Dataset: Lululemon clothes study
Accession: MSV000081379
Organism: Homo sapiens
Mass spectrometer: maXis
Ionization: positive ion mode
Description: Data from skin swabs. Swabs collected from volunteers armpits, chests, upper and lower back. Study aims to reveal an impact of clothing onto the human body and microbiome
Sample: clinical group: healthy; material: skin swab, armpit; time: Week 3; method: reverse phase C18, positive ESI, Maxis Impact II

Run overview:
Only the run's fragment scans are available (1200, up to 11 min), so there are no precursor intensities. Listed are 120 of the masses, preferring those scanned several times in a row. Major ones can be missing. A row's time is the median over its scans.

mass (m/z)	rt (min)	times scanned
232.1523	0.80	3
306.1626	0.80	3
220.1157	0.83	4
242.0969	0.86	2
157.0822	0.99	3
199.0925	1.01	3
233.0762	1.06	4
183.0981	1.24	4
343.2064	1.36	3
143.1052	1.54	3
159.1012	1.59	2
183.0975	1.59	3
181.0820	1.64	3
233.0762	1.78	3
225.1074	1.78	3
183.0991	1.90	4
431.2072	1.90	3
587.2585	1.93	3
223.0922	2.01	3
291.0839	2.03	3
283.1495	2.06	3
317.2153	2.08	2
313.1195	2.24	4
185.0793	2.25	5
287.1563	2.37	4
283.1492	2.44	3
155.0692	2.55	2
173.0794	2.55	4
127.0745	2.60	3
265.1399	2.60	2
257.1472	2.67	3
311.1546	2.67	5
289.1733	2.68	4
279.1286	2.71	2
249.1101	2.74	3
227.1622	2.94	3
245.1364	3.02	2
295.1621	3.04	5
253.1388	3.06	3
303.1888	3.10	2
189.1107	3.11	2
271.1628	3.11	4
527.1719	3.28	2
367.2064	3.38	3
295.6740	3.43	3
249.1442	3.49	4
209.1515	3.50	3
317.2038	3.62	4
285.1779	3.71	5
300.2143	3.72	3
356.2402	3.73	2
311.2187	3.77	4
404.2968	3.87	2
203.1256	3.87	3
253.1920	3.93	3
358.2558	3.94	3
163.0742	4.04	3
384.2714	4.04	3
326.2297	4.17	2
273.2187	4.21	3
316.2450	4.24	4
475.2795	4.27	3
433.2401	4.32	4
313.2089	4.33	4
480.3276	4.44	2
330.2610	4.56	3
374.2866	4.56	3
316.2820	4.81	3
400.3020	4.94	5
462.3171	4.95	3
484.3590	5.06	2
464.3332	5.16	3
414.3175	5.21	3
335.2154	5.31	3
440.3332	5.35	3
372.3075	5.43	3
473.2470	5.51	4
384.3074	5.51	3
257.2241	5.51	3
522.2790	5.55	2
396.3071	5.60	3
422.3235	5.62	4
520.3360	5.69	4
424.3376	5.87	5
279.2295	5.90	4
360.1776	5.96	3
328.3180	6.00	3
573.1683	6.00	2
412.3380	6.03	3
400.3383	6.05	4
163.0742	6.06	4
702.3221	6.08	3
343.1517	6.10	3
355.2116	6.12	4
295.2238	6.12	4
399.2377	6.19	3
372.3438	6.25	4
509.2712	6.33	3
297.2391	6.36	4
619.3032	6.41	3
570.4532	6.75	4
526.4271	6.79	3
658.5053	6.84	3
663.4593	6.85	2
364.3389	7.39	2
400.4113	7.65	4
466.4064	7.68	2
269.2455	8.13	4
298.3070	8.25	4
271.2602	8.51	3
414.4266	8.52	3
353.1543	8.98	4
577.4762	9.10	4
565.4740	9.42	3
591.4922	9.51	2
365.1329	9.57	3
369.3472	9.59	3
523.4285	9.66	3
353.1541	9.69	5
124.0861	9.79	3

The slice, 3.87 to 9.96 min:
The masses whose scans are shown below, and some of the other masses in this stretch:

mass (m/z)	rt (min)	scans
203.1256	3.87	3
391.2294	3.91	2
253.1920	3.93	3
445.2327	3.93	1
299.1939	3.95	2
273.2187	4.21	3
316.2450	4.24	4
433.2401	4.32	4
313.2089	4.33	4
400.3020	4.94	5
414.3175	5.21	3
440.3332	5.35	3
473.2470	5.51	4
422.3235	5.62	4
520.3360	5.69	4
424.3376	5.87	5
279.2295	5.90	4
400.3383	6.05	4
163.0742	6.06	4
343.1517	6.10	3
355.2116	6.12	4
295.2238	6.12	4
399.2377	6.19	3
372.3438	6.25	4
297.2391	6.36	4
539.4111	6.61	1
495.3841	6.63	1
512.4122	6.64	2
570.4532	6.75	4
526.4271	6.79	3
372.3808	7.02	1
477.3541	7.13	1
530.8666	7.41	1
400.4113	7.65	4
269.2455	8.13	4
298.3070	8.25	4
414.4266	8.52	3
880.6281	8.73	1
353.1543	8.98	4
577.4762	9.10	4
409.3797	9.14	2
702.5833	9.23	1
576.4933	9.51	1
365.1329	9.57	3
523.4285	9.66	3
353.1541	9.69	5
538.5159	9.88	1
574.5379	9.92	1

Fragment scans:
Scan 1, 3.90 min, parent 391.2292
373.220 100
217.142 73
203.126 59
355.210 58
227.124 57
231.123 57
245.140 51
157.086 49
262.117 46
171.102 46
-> Tentatively Lubiprostone, CCCCC(F)(F)C1(O)CCC2C(CC(=O)C2CCCCCCC(=O)O)O1 (C20H32F2O5, [M+H]+). A better scan would help confirm this. Confidence 0.55.
Peaks:
  373.220: C20H31F2O4+ loss of H2O
  355.210: C20H29F2O3+ loss of 2 H2O
  245.140: C12H21O5+ loss of C8H12F2
  231.123: C11H19O5+ loss of C9H14F2
  227.124: C13H17F2O+ loss of C7H16O4
  171.102: C9H15O3+
  157.086: C8H13O3+
Possible structures for C20H32F2O5 [M+H]+ (probability):
  Lubiprostone, CCCCC(F)(F)C1(O)CCC2C(CC(=O)C2CCCCCCC(=O)O)O1 0.55
  not listed 0.45

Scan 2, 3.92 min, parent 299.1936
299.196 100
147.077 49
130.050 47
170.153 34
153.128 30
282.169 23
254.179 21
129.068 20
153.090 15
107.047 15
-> C15H27N2O4+; most likely C15H26N2O4 as [M+H]+. No structure assigned. A better scan would help confirm this. Confidence 0.71.
Peaks:
  299.196: precursor
  282.169: C15H24NO4+ loss of NH3
  170.153: C10H20NO+ loss of C5H7NO3
  153.128: C10H17O+ loss of C5H10N2O3
  153.090: C9H13O2+ loss of C6H14N2O2
  147.077: C5H11N2O3+ loss of C10H16O
  130.050: C5H8NO3+ loss of C10H19NO
  129.068: C5H9N2O2+ loss of C10H18O2
  107.047: C2H7N2O3+ loss of C13H20O

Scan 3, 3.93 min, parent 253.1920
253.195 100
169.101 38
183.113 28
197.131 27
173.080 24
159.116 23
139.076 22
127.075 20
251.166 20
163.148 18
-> Ion formula probably C19H25+. Another ion of the same compound would help confirm this. Some main peaks are unassigned, so the spectrum may be mixed.

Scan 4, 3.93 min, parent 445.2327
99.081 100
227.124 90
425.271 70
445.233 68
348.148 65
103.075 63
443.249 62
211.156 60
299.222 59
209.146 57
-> C21H37N2O6S+; most likely C21H36N2O6S as [M+H]+. No structure assigned. A better scan would help confirm this. Confidence 0.70.
Peaks:
  445.233: precursor
  348.148: C15H26NO6S+ loss of C6H11N
  299.222: C17H31O4+ loss of C4H6N2O2S
  227.124: C7H19N2O6+
  103.075: C5H11O2+
  99.081: C6H11O+

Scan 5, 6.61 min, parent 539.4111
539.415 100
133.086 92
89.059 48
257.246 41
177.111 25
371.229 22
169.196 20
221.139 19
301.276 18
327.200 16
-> C28H59O9+; most likely C28H58O9 as [M+H]+. No structure assigned. Confidence 0.94. Class: Organooxygen compounds.
Peaks:
  539.415: precursor
  371.229: C16H35O9+ loss of C12H24
  327.200: C14H31O8+
  301.276: C18H37O3+
  257.246: C16H33O2+
  221.139: C10H21O5+
  177.111: C8H17O4+
  169.196: C12H25+
  133.086: C6H13O3+
  89.059: C4H9O2+
Possible structures for C28H58O9 [M+H]+ (probability):
  Octaethylene glycol monododecyl ether, CCCCCCCCCCCCOCCOCCOCCOCCOCCOCCOCCOCCO 0.50
  not listed 0.50

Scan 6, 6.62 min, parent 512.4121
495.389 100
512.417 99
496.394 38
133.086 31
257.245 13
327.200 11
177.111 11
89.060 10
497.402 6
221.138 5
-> [M+NH4]+ of C26H54O8; a weak lead is Dodecylheptaglycol, CCCCCCCCCCCCOCCOCCOCCOCCOCCOCCOCCO or something close to it. Confidence 0.68. Class: Organooxygen compounds.
Peaks:
  512.417: precursor
  495.389: C26H55O8+ loss of NH3
  327.200: C14H31O8+ loss of C12H27N
  257.245: C16H33O2+
  221.138: C10H21O5+
  177.111: C8H17O4+
  133.086: C6H13O3+
  89.060: C4H9O2+

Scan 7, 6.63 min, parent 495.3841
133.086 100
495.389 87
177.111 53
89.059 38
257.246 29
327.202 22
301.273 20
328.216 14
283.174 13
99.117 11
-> Comes out with scan 6, and the two masses fit one molecule, C26H54O8, as [M+NH4]+ there and [M+H]+ here. So this ion is probably C26H55O8+.
Peaks:
  495.389: precursor
  327.202: C14H31O8+ loss of C12H24
  301.273: C18H37O3+ loss of C8H18O5
  283.174: C12H27O7+
  257.246: C16H33O2+
  177.111: C8H17O4+
  133.086: C6H13O3+
  99.117: C7H15+
  89.059: C4H9O2+
Possible structures for C26H54O8 [M+H]+ (probability):
  Dodecylheptaglycol, CCCCCCCCCCCCOCCOCCOCCOCCOCCOCCOCCO 0.48
  not listed 0.52

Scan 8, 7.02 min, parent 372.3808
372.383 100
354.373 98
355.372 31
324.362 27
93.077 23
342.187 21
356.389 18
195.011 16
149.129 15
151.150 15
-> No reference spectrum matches. Formula: undetermined. Losses from the precursor: H2O to 354.373. Low-mass fragments fit 151.150 C11H19+.

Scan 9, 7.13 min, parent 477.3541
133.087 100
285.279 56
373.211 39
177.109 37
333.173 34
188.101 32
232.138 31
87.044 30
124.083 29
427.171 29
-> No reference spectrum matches. Formula: undetermined. Low-mass fragments fit 87.044 C4H7O2+.

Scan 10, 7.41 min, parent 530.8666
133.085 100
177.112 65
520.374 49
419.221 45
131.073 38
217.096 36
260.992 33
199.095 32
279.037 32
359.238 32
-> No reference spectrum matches. Formula: undetermined.

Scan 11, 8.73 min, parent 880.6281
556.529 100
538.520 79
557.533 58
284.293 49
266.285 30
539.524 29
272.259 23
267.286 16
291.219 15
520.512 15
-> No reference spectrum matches. Formula: undetermined. Losses from the precursor: C12H20O10 to 556.529.

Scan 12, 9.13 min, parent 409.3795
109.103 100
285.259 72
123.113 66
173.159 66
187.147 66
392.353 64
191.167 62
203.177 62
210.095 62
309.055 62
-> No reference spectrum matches. Formula: undetermined. Losses from the precursor: NH3 to 392.353. Low-mass fragments fit 109.103 C8H13+.

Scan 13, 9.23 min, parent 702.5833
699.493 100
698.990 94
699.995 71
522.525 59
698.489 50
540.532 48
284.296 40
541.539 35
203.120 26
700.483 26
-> Ion formula probably C40H80NO8+. Some main peaks are unassigned, so the spectrum may be mixed.

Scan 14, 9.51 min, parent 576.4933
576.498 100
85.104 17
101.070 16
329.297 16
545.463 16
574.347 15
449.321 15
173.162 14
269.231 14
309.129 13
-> Composition C34H67NNaO4+; not identified further. Another ion of the same compound would help confirm this.

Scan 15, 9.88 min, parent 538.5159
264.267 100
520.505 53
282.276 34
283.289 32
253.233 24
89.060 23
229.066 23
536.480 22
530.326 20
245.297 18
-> ceramide; Cer 18:1;O2/16:0; C34H67NO3; [M+H]+.
Peaks:
  520.505: C34H66NO2+ loss of H2O
  282.276: C18H36NO+
  264.267: C18H34N+

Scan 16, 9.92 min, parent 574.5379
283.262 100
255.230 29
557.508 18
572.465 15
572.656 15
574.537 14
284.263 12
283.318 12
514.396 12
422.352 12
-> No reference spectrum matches. Formula: undetermined. Losses from the precursor: NH3 to 557.508.

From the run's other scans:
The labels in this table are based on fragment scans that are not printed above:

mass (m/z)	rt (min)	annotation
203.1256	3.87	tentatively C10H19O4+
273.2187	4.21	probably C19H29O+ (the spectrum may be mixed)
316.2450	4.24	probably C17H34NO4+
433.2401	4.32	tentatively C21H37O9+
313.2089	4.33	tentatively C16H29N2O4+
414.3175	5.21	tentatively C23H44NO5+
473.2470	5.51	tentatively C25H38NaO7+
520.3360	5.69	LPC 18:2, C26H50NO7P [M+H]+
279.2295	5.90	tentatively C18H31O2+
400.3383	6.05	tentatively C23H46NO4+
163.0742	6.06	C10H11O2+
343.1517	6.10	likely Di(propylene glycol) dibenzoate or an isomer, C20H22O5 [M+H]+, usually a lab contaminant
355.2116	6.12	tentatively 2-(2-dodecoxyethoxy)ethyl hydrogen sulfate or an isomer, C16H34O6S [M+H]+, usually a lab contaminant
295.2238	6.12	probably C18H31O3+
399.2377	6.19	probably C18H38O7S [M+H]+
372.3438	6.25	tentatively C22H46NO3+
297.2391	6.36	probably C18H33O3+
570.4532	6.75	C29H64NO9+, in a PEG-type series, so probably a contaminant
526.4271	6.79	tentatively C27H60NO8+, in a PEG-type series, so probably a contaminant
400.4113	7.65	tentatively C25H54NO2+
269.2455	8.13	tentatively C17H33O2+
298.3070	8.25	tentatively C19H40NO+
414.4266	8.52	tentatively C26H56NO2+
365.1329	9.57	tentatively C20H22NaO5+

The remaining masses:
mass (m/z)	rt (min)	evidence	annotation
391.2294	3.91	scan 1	tentatively Lubiprostone, C20H32F2O5 [M+H]+
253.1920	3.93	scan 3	tentatively C19H25+ (the spectrum may be mixed)
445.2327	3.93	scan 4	probably C21H36N2O6S [M+H]+
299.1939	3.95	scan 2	probably C15H26N2O4 [M+H]+
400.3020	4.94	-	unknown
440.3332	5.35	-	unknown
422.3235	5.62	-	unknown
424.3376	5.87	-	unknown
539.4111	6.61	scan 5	probably C28H58O9 [M+H]+, in a PEG-type series, so probably a contaminant
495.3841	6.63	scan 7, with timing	probably [M+H]+ of the molecule that gives 512.4122 (tentatively Dodecylheptaglycol or an isomer), usually a lab contaminant
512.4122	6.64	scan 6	tentatively Dodecylheptaglycol or an isomer, C26H54O8 [M+NH4]+, usually a lab contaminant
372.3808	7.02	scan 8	unknown
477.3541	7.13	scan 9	unknown
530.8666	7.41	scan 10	unknown
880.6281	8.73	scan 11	unknown
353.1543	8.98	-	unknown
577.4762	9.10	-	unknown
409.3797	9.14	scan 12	unknown
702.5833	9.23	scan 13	tentatively C40H80NO8+ (the spectrum may be mixed)
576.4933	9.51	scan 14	probably C34H67NNaO4+
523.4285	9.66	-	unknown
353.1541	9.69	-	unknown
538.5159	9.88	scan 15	Cer 18:1;O2/16:0, C34H67NO3 [M+H]+
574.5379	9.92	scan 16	unknown

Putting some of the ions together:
- At 6.64 min, 2 masses probably come from one molecule, tentatively Dodecylheptaglycol or an isomer (C26H54O8), usually a lab contaminant: 512.4122 [M+NH4]+ and 495.3841 [M+H]+.